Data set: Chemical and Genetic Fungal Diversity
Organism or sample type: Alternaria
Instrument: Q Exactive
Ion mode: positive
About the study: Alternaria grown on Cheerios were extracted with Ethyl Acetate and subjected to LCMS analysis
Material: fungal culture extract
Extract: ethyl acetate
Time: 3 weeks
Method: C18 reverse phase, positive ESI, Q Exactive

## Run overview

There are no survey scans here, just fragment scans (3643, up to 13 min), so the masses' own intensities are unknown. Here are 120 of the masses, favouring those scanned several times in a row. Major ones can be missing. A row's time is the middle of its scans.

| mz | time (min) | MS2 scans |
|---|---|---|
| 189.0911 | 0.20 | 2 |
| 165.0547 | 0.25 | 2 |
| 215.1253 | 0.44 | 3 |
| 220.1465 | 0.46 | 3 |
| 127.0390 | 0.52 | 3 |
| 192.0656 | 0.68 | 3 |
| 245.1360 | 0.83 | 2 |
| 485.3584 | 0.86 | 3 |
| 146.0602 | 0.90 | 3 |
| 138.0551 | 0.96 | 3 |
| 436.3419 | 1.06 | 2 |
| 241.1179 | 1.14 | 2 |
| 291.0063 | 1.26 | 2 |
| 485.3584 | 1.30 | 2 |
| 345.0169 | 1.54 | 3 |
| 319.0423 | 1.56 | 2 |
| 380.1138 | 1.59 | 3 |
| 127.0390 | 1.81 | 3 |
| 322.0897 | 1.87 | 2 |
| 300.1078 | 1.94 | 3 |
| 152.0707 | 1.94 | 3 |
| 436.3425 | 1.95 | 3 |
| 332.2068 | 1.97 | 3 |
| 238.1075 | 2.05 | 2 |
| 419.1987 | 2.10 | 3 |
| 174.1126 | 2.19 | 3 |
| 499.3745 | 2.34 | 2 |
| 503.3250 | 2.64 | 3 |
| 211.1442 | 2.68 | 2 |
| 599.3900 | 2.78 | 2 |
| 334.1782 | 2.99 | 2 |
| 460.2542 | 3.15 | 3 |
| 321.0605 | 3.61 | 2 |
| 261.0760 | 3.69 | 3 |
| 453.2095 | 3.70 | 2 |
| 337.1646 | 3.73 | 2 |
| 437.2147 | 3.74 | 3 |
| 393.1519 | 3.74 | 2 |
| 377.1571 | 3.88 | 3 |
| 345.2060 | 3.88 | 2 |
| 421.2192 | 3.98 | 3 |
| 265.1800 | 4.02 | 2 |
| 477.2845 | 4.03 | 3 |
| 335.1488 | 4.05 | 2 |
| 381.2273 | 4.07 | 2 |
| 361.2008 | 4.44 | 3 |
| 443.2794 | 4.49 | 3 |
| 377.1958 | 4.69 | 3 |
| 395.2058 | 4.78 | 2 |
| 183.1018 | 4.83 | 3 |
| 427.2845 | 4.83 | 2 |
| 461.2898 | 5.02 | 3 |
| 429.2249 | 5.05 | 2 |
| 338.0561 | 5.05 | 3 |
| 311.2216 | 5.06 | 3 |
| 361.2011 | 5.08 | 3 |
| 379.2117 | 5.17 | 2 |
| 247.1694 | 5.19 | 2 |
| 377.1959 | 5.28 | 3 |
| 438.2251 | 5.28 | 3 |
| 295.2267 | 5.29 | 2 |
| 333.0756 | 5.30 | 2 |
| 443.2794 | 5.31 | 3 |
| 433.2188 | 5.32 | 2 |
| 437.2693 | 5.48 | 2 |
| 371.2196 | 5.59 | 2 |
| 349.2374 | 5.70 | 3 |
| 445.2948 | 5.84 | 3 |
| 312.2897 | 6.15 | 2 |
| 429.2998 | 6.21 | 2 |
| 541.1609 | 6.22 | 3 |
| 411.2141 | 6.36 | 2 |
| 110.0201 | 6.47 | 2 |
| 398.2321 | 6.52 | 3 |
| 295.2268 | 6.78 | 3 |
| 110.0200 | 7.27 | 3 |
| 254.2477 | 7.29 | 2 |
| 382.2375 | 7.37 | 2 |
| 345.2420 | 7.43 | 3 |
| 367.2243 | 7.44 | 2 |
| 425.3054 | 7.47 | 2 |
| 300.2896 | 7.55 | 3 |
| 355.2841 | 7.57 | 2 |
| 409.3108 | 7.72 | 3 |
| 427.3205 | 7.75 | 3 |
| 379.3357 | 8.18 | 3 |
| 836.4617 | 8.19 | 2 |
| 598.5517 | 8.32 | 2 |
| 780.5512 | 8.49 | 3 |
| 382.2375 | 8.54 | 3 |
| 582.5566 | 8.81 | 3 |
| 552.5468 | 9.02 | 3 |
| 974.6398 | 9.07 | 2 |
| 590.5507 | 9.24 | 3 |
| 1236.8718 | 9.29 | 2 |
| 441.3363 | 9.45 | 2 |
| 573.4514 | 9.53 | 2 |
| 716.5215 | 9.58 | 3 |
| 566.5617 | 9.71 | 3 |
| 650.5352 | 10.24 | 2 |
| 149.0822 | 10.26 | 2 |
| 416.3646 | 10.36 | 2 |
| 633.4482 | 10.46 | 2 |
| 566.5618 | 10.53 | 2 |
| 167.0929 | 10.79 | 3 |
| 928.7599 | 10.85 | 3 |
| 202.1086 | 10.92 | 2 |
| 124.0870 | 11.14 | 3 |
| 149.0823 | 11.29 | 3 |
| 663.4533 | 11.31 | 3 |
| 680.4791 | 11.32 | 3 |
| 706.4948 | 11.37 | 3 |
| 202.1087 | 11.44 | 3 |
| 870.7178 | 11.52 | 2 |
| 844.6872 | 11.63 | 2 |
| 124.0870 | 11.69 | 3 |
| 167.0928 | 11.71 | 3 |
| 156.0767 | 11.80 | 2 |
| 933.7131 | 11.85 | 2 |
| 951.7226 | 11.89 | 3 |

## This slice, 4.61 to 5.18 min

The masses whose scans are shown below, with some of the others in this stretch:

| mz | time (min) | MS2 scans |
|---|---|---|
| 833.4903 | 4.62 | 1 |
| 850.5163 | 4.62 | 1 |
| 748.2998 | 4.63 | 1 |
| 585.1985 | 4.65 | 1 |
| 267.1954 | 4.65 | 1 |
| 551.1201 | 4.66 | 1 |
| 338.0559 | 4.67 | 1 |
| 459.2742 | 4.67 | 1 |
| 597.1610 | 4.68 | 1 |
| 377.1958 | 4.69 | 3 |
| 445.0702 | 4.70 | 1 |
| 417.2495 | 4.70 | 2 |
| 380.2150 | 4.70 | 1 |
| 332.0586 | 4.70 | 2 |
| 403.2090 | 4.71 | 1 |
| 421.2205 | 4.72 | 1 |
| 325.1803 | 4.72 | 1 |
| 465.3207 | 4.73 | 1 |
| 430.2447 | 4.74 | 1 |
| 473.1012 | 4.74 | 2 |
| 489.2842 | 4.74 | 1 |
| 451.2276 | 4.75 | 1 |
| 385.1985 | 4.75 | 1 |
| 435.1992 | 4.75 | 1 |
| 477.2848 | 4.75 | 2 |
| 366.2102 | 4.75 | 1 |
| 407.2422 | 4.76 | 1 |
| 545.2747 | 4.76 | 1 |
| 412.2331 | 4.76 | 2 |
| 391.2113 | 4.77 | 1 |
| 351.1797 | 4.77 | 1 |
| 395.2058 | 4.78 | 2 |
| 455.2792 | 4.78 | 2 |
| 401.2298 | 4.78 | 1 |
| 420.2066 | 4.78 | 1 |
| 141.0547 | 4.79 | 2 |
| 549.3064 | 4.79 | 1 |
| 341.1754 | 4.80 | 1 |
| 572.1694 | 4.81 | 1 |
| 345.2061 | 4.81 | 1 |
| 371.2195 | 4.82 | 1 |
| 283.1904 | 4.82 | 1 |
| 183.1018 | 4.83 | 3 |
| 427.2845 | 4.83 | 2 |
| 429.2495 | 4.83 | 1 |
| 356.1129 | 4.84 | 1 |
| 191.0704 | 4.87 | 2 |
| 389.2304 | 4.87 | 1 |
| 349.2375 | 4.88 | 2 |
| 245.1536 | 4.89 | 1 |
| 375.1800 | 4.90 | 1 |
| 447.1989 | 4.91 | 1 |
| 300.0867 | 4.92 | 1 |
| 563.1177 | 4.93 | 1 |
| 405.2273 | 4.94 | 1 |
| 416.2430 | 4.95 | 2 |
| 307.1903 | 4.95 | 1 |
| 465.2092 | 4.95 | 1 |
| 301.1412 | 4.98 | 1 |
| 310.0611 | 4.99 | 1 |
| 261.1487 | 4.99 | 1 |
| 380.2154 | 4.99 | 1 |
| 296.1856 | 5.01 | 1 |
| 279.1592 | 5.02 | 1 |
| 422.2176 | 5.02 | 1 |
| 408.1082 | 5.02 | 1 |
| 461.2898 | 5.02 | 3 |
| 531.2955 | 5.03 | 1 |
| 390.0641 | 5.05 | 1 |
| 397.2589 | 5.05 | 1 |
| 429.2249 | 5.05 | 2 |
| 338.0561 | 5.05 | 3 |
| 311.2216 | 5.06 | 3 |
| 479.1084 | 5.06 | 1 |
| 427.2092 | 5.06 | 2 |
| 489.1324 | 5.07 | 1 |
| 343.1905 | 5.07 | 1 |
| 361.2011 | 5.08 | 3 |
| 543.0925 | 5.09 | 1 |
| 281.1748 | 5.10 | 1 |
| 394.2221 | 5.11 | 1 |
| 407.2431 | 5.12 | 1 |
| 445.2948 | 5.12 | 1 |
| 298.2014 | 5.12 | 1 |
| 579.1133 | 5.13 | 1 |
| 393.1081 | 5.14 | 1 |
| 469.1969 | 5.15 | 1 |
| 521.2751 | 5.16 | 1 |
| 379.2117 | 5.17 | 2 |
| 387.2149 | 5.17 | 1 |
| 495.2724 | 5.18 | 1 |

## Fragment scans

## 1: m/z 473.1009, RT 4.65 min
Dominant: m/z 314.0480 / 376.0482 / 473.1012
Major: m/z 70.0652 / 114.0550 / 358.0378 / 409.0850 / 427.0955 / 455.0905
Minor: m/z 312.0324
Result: Likely formula C22H20N2O8S ([M+H]+, ion C22H21N2O8S+). Estimated probability 0.81.
Assigned peaks: 473.1012 C22H21N2O8S+ precursor | 455.0905 C22H19N2O7S+ (H2O lost) | 427.0955 C21H19N2O6S+ (CH2O2 lost) | 409.0850 C21H17N2O5S+ (CH2O2 + H2O lost) | 376.0482 C17H14NO7S+ (C5H7NO lost) | 358.0378 C17H12NO6S+ (C5H9NO2 lost) | 314.0480 C16H12NO4S+ (C6H9NO4 lost) | 312.0324 C16H10NO4S+ (C6H11NO4 lost) | 114.0550 C5H8NO2+ | 70.0652 C4H8N+

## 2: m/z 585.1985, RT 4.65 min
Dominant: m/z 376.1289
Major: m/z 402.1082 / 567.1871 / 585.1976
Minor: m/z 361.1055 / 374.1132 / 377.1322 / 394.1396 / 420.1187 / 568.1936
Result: Likely formula C31H28N4O8 ([M+H]+, ion C31H29N4O8+). Estimated probability 0.74.
Assigned peaks: 585.1976 C31H29N4O8+ precursor | 568.1936 C31H28N4O7+• | 567.1871 C31H27N4O7+ (H2O lost) | 420.1187 C22H18N3O6+ (C9H11NO2 lost) | 402.1082 C22H16N3O5+ (C9H13NO3 lost) | 394.1396 C21H20N3O5+ (C10H9NO3 lost) | 376.1289 C21H18N3O4+ | 374.1132 C21H16N3O4+ | 361.1055 C20H15N3O4+•

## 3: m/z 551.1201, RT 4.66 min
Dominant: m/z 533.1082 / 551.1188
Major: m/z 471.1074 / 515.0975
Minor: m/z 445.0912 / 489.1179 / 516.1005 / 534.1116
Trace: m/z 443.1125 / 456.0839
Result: Composition C28H23O12+; not identified further. Estimated probability 0.93.
Assigned peaks: 551.1188 C28H23O12+ precursor | 533.1082 C28H21O11+ (H2O lost) | 515.0975 C28H19O10+ (2 H2O lost) | 489.1179 C27H21O9+ (CH2O3 lost) | 471.1074 C27H19O8+ (CH4O4 lost) | 445.0912 C25H17O8+ (C3H6O4 lost) | 443.1125 C26H19O7+ (C2H4O5 lost)

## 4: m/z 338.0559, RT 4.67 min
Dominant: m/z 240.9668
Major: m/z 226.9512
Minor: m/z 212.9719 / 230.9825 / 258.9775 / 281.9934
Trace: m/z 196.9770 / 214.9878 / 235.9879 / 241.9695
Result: Likely inorganic or metal-containing ion. Estimated probability 0.80.

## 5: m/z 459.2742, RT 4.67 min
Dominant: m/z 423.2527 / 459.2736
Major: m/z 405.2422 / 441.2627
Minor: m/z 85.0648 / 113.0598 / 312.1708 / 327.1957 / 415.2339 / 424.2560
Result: Likely formula C27H38O6 ([M+H]+, ion C27H39O6+). Estimated probability 0.71. Class: Steroids and steroid derivatives.
Assigned peaks: 459.2736 C27H39O6+ precursor | 441.2627 C27H37O5+ (H2O lost) | 423.2527 C27H35O4+ (2 H2O lost) | 405.2422 C27H33O3+ (3 H2O lost) | 327.1957 C21H27O3+ (C6H12O3 lost) | 113.0598 C6H9O2+ | 85.0648 C5H9O+

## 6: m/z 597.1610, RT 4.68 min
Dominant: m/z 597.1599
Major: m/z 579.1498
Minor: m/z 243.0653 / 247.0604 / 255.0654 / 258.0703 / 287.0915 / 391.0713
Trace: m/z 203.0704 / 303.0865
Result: Likely formula C30H28O13 ([M+H]+, ion C30H29O13+). This scan alone may not settle the call. Estimated probability 0.79.
Assigned peaks: 597.1599 C30H29O13+ precursor | 579.1498 C30H27O12+ (H2O lost) | 303.0865 C16H15O6+ | 287.0915 C16H15O5+ | 255.0654 C15H11O4+ | 247.0604 C13H11O5+ | 243.0653 C14H11O4+ | 203.0704 C12H11O3+

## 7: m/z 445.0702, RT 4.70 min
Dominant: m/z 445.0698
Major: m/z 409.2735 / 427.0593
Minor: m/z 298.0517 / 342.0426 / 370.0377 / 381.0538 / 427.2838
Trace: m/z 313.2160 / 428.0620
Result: Tentative composition C20H17N2O8S+. Estimated probability 0.81.
Assigned peaks: 445.0698 C20H17N2O8S+ precursor | 427.0593 C20H15N2O7S+ (H2O lost) | 381.0538 C19H13N2O5S+ (CH2O2 + H2O lost) | 370.0377 C18H12NO6S+ (C2H5NO2 lost) | 342.0426 C17H12NO5S+ (C3H5NO3 lost)

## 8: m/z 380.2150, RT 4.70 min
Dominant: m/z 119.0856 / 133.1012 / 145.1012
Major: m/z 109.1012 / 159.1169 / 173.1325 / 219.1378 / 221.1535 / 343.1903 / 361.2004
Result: Composition C21H31O6+; not identified further. The selected precursor is its M+1 isotope peak. Estimated probability 0.93.

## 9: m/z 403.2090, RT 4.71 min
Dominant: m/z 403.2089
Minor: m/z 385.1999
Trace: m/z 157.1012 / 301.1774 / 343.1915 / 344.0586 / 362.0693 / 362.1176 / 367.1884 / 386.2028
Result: Likely formula C21H32O6 ([M+Na]+, ion C21H32NaO6+). Estimated probability 0.83.
Assigned peaks: 403.2089 C21H32NaO6+ precursor | 385.1999 C21H30NaO5+ (H2O lost) | 343.1915 C21H27O4+ | 301.1774 C17H26NaO3+ (C4H6O3 lost) | 157.1012 C12H13+

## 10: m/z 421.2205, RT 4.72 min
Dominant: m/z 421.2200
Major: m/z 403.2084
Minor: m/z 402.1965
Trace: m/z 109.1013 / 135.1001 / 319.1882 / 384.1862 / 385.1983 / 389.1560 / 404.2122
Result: Likely formula C21H34O7 ([M+Na]+, ion C21H34NaO7+). Estimated probability 0.72.
Assigned peaks: 421.2200 C21H34NaO7+ precursor | 403.2084 C21H32NaO6+ (H2O lost) | 319.1882 C17H28NaO4+ (C4H6O3 lost) | 109.1013 C8H13+

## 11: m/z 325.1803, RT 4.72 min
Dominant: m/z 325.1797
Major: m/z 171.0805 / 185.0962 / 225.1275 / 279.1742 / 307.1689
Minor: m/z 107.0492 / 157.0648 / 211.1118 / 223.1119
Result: Composition C21H25O3+; not identified further. Estimated probability 1.00.
Assigned peaks: 325.1797 C21H25O3+ precursor | 307.1689 C21H23O2+ (H2O lost) | 279.1742 C20H23O+ (CH2O2 lost) | 225.1275 C16H17O+ (C5H8O2 lost) | 223.1119 C16H15O+ (C5H10O2 lost) | 211.1118 C15H15O+ (C6H10O2 lost) | 185.0962 C13H13O+ (C8H12O2 lost) | 171.0805 C12H11O+ (C9H14O2 lost) | 157.0648 C11H9O+ (C10H16O2 lost) | 107.0492 C7H7O+

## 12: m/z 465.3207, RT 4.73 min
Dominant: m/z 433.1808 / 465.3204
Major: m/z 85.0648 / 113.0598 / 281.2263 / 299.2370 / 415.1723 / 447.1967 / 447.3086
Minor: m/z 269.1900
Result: Composition C27H45O6+; not identified further. This scan alone may not settle the call.

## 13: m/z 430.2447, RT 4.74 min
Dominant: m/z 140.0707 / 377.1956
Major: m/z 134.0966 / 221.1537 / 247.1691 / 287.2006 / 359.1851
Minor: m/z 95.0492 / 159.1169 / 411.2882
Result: Tentative composition C21H36NO8+. This scan alone may not settle the call. Estimated probability 0.82.
Assigned peaks: 377.1956 C21H29O6+ (2 H2O + NH3 lost) | 359.1851 C21H27O5+ | 287.2006 C19H27O2+ | 247.1691 C16H23O2+ (C5H13NO6 lost) | 221.1537 C14H21O2+ | 159.1169 C12H15+ | 95.0492 C6H7O+

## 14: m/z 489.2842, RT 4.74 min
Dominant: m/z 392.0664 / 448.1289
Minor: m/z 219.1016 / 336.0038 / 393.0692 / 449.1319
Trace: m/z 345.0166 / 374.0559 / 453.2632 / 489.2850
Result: Tentative composition C28H41O7+. This scan alone may not settle the call. Much of the strong signal is not assigned to this ion.

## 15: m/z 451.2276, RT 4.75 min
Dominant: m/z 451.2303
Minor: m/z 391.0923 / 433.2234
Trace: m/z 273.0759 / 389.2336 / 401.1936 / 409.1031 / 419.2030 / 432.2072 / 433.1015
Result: Not annotated.

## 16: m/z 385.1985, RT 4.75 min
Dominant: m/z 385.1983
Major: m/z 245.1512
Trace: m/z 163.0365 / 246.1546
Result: Likely formula C21H30O5 ([M+Na]+, ion C21H30NaO5+). Estimated probability 0.72.
Structure candidates for C21H30O5 [M+Na]+, most likely first: 6% Talarolutin A, CC1CC(=O)C2=C(O1)OC1(C)CCC3C(C)(C)C(O)CC(=O)C3(C)C1C2 | 4% CC1CC(=O)C2=C(O1)OC1(C)CCC3(O)C(C)(C)CCC(=O)C3(C)C1C2 | 90% something else
Assigned peaks: 385.1983 C21H30NaO5+ precursor | 245.1512 C14H22NaO2+ (C7H8O3 lost) | 163.0365 C7H8NaO3+

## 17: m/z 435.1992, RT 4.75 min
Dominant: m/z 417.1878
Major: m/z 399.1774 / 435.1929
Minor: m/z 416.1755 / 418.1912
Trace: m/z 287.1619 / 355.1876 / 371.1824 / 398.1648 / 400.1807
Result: Likely formula C21H32O8 ([M+Na]+, ion C21H32NaO8+). Estimated probability 0.96.
Assigned peaks: 417.1878 C21H30NaO7+ (H2O lost) | 371.1824 C20H28NaO5+ (CH2O2 + H2O lost) | 355.1876 C20H28NaO4+ (CH4O4 lost) | 287.1619 C16H24NaO3+ (C5H8O5 lost)

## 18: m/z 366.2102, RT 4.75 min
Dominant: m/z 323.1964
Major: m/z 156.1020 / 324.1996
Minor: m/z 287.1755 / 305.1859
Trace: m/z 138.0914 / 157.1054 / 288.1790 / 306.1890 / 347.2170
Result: Small ions: 156.1020 C8H14NO2+, 138.0914 C8H12NO+.

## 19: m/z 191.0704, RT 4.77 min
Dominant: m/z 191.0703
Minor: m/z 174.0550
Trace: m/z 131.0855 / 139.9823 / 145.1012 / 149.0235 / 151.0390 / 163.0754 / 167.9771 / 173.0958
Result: Composition C11H11O3+; not identified further. This scan alone may not settle the call.

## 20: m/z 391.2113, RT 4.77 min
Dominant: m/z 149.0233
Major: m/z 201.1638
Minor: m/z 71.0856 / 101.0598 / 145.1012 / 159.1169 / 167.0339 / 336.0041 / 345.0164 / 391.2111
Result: Composition C22H31O6+; not identified further. Estimated probability 0.99.
Assigned peaks: 391.2111 C22H31O6+ precursor | 201.1638 C15H21+ (C7H10O6 lost) | 167.0339 C8H7O4+ | 159.1169 C12H15+ | 149.0233 C8H5O3+ | 145.1012 C11H13+ | 101.0598 C5H9O2+ | 71.0856 C5H11+

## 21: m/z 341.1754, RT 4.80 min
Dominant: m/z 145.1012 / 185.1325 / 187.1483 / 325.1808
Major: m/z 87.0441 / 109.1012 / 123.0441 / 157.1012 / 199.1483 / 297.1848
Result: Composition C21H25O4+; not identified further. Another ion of the same compound would help confirm this. Estimated probability 0.92.
Assigned peaks: 297.1848 C20H25O2+ (CO2 lost) | 199.1483 C15H19+ (C6H6O4 lost) | 187.1483 C14H19+ (C7H6O4 lost) | 185.1325 C14H17+ (C7H8O4 lost) | 157.1012 C12H13+ (C9H12O4 lost) | 145.1012 C11H13+ (C10H12O4 lost) | 123.0441 C7H7O2+ | 109.1012 C8H13+ | 87.0441 C4H7O2+

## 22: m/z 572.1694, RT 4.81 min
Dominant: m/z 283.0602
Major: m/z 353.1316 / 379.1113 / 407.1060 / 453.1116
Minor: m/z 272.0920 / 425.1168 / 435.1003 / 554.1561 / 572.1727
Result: Ranked ion formulas (unconfirmed): C21H31N3NaO14+, score 0.10.

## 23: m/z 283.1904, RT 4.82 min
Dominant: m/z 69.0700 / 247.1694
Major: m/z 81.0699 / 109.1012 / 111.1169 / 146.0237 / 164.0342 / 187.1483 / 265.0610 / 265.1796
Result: Likely formula C16H26O4 ([M+H]+, ion C16H27O4+). Estimated probability 0.93.
Assigned peaks: 265.1796 C16H25O3+ (H2O lost) | 247.1694 C16H23O2+ (2 H2O lost) | 187.1483 C14H19+ | 111.1169 C8H15+ (C8H12O4 lost) | 109.1012 C8H13+ (C8H14O4 lost) | 81.0699 C6H9+ | 69.0700 C5H9+

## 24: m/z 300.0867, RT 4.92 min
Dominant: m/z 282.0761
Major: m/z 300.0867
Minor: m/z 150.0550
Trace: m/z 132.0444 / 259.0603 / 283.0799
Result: Composition C16H14NO5+; not identified further. Estimated probability 0.99.
Assigned peaks: 300.0867 C16H14NO5+ precursor | 282.0761 C16H12NO4+ (H2O lost) | 259.0603 C14H11O5+ (C2H3N lost) | 150.0550 C8H8NO2+ (C8H6O3 lost) | 132.0444 C8H6NO+ (C8H8O4 lost)

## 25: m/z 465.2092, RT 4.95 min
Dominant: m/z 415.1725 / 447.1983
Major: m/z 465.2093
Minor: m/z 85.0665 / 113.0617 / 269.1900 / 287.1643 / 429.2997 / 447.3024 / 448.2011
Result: Composition C22H34NaO9+; not identified further. Another ion of the same compound would help confirm this. Estimated probability 0.91.
Assigned peaks: 465.2093 C22H34NaO9+ precursor | 447.1983 C22H32NaO8+ (H2O lost) | 287.1643 C18H23O3+ | 269.1900 C19H25O+

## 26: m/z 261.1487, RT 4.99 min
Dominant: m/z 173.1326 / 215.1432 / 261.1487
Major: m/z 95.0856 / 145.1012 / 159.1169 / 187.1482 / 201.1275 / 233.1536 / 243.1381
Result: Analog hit: Terrecyclic Acid | C=C1C(=O)CC2C3CCC(C(=O)O)C12CC3(C)C | [M+H]+ | delta +12.0000 | +C. Formula C16H20O3, [M+H]+. The scaffold is a hypothesis.
Assigned peaks: 261.1487 C16H21O3+ precursor | 243.1381 C16H19O2+ (H2O lost) | 233.1536 C15H21O2+ (CO lost) | 215.1432 C15H19O+ (CH2O2 lost) | 201.1275 C14H17O+ (C2H4O2 lost) | 187.1482 C14H19+ (C2H2O3 lost) | 173.1326 C13H17+ (C3H4O3 lost) | 159.1169 C12H15+ (C4H6O3 lost) | 145.1012 C11H13+ (C5H8O3 lost) | 95.0856 C7H11+ (C9H10O3 lost)

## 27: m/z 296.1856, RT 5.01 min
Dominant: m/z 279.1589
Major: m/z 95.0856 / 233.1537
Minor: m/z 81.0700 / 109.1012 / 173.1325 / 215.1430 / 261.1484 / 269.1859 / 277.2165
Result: Composition C16H26NO4+; not identified further. Estimated probability 1.00.
Assigned peaks: 279.1589 C16H23O4+ (NH3 lost) | 261.1484 C16H21O3+ (H2O + NH3 lost) | 233.1537 C15H21O2+ (CH5NO2 lost) | 215.1430 C15H19O+ | 173.1325 C13H17+ (C3H9NO4 lost) | 109.1012 C8H13+ (C8H13NO4 lost) | 95.0856 C7H11+ | 81.0700 C6H9+

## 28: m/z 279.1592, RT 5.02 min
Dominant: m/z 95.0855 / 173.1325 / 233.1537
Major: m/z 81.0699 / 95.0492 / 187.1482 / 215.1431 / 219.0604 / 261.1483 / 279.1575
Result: Composition C16H23O4+; not identified further. Estimated probability 1.00.
Assigned peaks: 279.1575 C16H23O4+ precursor | 261.1483 C16H21O3+ (H2O lost) | 233.1537 C15H21O2+ (CH2O2 lost) | 215.1431 C15H19O+ (CH2O2 + H2O lost) | 187.1482 C14H19+ (C2H4O4 lost) | 173.1325 C13H17+ (C3H6O4 lost) | 95.0855 C7H11+ (C9H12O4 lost) | 95.0492 C6H7O+ (C10H16O3 lost) | 81.0699 C6H9+ (C10H14O4 lost)

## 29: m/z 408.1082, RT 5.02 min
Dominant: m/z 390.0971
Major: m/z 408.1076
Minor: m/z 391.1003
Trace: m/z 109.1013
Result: Tentative composition C22H18NO7+. Estimated probability 0.68.
Assigned peaks: 408.1076 C22H18NO7+ precursor | 390.0971 C22H16NO6+ (H2O lost)

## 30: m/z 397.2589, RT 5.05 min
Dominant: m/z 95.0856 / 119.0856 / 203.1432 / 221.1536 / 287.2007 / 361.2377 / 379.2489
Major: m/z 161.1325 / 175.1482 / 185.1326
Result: Composition C22H37O6+; not identified further. Estimated probability 0.95.
Assigned peaks: 379.2489 C22H35O5+ (H2O lost) | 361.2377 C22H33O4+ (2 H2O lost) | 287.2007 C19H27O2+ | 221.1536 C14H21O2+ (C8H16O4 lost) | 203.1432 C14H19O+ (C8H18O5 lost) | 185.1326 C14H17+ | 175.1482 C13H19+ | 161.1325 C12H17+ | 119.0856 C9H11+ | 95.0856 C7H11+

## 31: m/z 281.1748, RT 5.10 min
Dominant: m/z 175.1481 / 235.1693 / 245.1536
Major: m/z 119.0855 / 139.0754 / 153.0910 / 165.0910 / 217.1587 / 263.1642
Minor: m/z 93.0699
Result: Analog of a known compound (C=CC1(C)CC(O)C2(CCC3C(C)(C(=O)O)CCCC3(C)C2=O)C1); mass difference -54.0470, -C4H6. That gives C16H24O4 ([M+H]+). The scaffold is a hypothesis.
Assigned peaks: 263.1642 C16H23O3+ (H2O lost) | 245.1536 C16H21O2+ (2 H2O lost) | 235.1693 C15H23O2+ (CH2O2 lost) | 217.1587 C15H21O+ (CH2O2 + H2O lost) | 175.1481 C13H19+ (C3H6O4 lost) | 165.0910 C10H13O2+ (C6H12O2 lost) | 153.0910 C9H13O2+ (C7H12O2 lost) | 139.0754 C8H11O2+ (C8H14O2 lost) | 119.0855 C9H11+ (C7H14O4 lost) | 93.0699 C7H9+ (C9H16O4 lost)

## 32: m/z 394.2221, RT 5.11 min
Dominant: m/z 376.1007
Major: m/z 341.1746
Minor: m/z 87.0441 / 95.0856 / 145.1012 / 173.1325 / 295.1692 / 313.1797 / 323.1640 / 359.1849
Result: Tentative composition C21H32NO6+. Estimated probability 0.72.
Assigned peaks: 359.1849 C21H27O5+ (H2O + NH3 lost) | 341.1746 C21H25O4+ (2 H2O + NH3 lost) | 323.1640 C21H23O3+ | 313.1797 C20H25O3+ | 295.1692 C20H23O2+ | 173.1325 C13H17+ | 145.1012 C11H13+ | 95.0856 C7H11+ | 87.0441 C4H7O2+

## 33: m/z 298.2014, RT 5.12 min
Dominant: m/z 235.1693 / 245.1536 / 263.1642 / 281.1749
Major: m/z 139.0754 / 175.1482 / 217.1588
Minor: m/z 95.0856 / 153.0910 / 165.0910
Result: Appears at about the same time as scan 31, and the two masses fit one molecule, C16H24O4, as [M+H]+ there and [M+NH4]+ here. The ion is then C16H28NO4+.
Assigned peaks: 281.1749 C16H25O4+ (NH3 lost) | 263.1642 C16H23O3+ (H2O + NH3 lost) | 245.1536 C16H21O2+ (2 H2O + NH3 lost) | 235.1693 C15H23O2+ (CH5NO2 lost) | 217.1588 C15H21O+ | 175.1482 C13H19+ (C3H9NO4 lost) | 165.0910 C10H13O2+ (C6H15NO2 lost) | 153.0910 C9H13O2+ (C7H15NO2 lost) | 139.0754 C8H11O2+ (C8H17NO2 lost) | 95.0856 C7H11+

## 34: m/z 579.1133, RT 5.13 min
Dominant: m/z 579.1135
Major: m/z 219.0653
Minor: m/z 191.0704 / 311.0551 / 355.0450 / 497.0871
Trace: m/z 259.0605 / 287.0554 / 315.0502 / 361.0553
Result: Composition C29H23O13+; not identified further. Estimated probability 0.93.
Assigned peaks: 579.1135 C29H23O13+ precursor | 497.0871 C28H17O9+ | 361.0553 C17H13O9+ | 355.0450 C18H11O8+ | 315.0502 C16H11O7+ | 311.0551 C17H11O6+ | 287.0554 C15H11O6+ | 259.0605 C14H11O5+ | 219.0653 C12H11O4+ | 191.0704 C11H11O3+

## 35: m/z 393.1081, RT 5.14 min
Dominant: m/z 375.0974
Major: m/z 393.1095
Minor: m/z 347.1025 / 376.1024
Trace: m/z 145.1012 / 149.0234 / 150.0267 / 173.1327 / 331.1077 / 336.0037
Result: Composition C21H17N2O6+; not identified further. Estimated probability 0.96.
Assigned peaks: 393.1095 C21H17N2O6+ precursor | 375.0974 C21H15N2O5+ (H2O lost) | 347.1025 C20H15N2O4+ (CH2O2 lost) | 331.1077 C20H15N2O3+ (CH2O3 lost) | 149.0234 C8H5O3+

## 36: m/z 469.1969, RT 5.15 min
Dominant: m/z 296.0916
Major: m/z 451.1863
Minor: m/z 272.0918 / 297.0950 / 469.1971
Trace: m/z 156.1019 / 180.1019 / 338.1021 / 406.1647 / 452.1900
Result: Likely formula C25H28N2O7 ([M+H]+, ion C25H29N2O7+). Estimated probability 0.90.
Assigned peaks: 469.1971 C25H29N2O7+ precursor | 451.1863 C25H27N2O6+ (H2O lost) | 406.1647 C24H24NO5+ (CH5NO2 lost) | 338.1021 C19H16NO5+ (C6H13NO2 lost) | 296.0916 C17H14NO4+ (C8H15NO3 lost) | 272.0918 C15H14NO4+ (C10H15NO3 lost) | 180.1019 C10H14NO2+

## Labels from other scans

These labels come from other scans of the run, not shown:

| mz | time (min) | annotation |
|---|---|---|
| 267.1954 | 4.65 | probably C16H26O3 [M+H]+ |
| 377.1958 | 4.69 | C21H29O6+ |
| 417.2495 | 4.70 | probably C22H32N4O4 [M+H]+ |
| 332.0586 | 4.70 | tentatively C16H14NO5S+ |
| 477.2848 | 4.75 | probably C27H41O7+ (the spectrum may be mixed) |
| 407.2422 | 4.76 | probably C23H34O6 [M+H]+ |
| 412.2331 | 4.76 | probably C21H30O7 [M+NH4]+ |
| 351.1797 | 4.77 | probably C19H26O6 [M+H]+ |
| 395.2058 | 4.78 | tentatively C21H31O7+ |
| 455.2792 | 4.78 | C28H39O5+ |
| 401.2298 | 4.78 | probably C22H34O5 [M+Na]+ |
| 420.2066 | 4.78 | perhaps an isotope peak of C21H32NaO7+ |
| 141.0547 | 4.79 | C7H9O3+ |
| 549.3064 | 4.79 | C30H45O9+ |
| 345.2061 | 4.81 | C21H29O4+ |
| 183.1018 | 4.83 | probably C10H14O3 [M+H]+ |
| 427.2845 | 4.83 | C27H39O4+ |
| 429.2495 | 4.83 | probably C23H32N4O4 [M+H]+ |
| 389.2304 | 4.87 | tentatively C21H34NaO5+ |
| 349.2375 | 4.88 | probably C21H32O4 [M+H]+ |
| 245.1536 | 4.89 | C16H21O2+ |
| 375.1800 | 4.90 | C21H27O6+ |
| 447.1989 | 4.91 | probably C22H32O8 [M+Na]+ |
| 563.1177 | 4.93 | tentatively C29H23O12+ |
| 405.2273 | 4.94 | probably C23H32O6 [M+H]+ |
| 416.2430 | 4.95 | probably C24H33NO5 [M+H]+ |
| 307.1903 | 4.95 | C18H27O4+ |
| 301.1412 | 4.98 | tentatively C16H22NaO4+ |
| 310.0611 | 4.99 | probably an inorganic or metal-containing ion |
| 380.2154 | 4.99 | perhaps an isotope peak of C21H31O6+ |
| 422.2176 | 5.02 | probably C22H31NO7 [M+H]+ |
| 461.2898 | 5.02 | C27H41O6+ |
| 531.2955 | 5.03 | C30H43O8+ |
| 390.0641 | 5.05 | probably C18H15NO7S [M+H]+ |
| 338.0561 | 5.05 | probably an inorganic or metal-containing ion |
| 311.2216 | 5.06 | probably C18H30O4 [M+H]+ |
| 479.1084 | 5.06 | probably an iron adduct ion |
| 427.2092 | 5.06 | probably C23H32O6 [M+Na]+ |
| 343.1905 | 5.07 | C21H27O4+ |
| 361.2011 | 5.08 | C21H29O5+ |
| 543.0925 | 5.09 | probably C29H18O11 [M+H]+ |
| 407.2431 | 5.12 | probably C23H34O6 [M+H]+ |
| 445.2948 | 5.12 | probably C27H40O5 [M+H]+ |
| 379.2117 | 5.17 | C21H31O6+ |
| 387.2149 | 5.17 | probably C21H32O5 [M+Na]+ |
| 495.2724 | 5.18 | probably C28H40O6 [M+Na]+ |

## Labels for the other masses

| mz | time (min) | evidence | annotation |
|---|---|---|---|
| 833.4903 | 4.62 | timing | probably [2M+H]+ of the molecule that gives 417.2495 (C22H32N4O4) |
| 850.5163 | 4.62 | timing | probably [2M+NH4]+ of the molecule that gives 417.2495 (C22H32N4O4) |
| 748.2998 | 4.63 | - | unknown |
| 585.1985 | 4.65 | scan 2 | probably C31H28N4O8 [M+H]+ |
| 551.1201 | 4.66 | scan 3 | C28H23O12+ |
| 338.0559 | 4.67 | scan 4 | probably an inorganic or metal-containing ion |
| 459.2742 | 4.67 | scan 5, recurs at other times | probably C27H38O6 [M+H]+ (perhaps background, or a peak's tail) |
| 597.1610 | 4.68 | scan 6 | probably C30H28O13 [M+H]+ |
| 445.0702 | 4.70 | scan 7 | tentatively C20H17N2O8S+ |
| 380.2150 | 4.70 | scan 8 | perhaps an isotope peak of C21H31O6+ |
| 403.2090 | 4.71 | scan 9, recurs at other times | probably C21H32O6 [M+Na]+ (perhaps background, or a peak's tail) |
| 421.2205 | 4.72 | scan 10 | probably C21H34O7 [M+Na]+ |
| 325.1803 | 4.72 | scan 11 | C21H25O3+ |
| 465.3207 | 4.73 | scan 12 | probably C27H45O6+ |
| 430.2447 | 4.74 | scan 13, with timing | probably [M+NH4]+ of the molecule that gives 435.1992 (C21H32O8) |
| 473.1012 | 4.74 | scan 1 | probably C22H20N2O8S [M+H]+ |
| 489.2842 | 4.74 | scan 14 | tentatively C28H41O7+ (the spectrum may be mixed) |
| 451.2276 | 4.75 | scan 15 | unknown |
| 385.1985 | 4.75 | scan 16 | probably C21H30O5 [M+Na]+ |
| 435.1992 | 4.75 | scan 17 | probably C21H32O8 [M+Na]+ |
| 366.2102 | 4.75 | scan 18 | unknown |
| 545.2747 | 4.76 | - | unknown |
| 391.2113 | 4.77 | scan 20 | C22H31O6+ |
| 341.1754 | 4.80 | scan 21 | probably C21H25O4+ |
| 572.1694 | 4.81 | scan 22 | unknown |
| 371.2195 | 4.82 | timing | probably [M+Na]+ of the molecule that gives 349.2375 (C21H32O4) |
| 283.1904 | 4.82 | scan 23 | probably C16H26O4 [M+H]+ |
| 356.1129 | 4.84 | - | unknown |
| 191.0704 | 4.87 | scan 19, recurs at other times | probably C11H11O3+ (perhaps background, or a peak's tail) |
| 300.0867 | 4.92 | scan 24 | C16H14NO5+ |
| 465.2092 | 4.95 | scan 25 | probably C22H34NaO9+ |
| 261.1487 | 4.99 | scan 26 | probably C16H20O3 [M+H]+ |
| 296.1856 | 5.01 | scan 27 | C16H26NO4+ |
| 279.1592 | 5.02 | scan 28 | C16H23O4+ |
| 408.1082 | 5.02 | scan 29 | tentatively C22H18NO7+ |
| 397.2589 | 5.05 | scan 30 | C22H37O6+ |
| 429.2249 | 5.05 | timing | probably [M+Na]+ of the molecule that gives 407.2431 (C23H34O6) |
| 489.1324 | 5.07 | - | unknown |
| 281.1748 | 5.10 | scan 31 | probably C16H24O4 [M+H]+ |
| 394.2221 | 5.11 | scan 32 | tentatively C21H32NO6+ |
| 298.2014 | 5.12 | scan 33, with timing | probably [M+NH4]+ of the molecule that gives 281.1748 (C16H24O4) |
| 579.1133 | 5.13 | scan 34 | C29H23O13+ |
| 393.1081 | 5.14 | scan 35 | C21H17N2O6+ |
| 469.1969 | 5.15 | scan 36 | probably C25H28N2O7 [M+H]+ |
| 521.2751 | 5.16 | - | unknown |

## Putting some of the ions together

- At 4.70 min, 3 masses probably come from one molecule, C22H32N4O4: 417.2495 [M+H]+, 833.4903 [2M+H]+ and 850.5163 [2M+NH4]+.
- At 4.75 min, 2 masses probably come from one molecule, C21H32O8: 435.1992 [M+Na]+ and 430.2447 [M+NH4]+.
- At 4.88 min, 2 masses probably come from one molecule, C21H32O4: 349.2375 [M+H]+ and 371.2195 [M+Na]+.
- At 5.10 min, 2 masses probably come from one molecule, C16H24O4: 281.1748 [M+H]+ and 298.2014 [M+NH4]+.
- At 5.12 min, 2 masses probably come from one molecule, C23H34O6: 407.2431 [M+H]+ and 429.2249 [M+Na]+.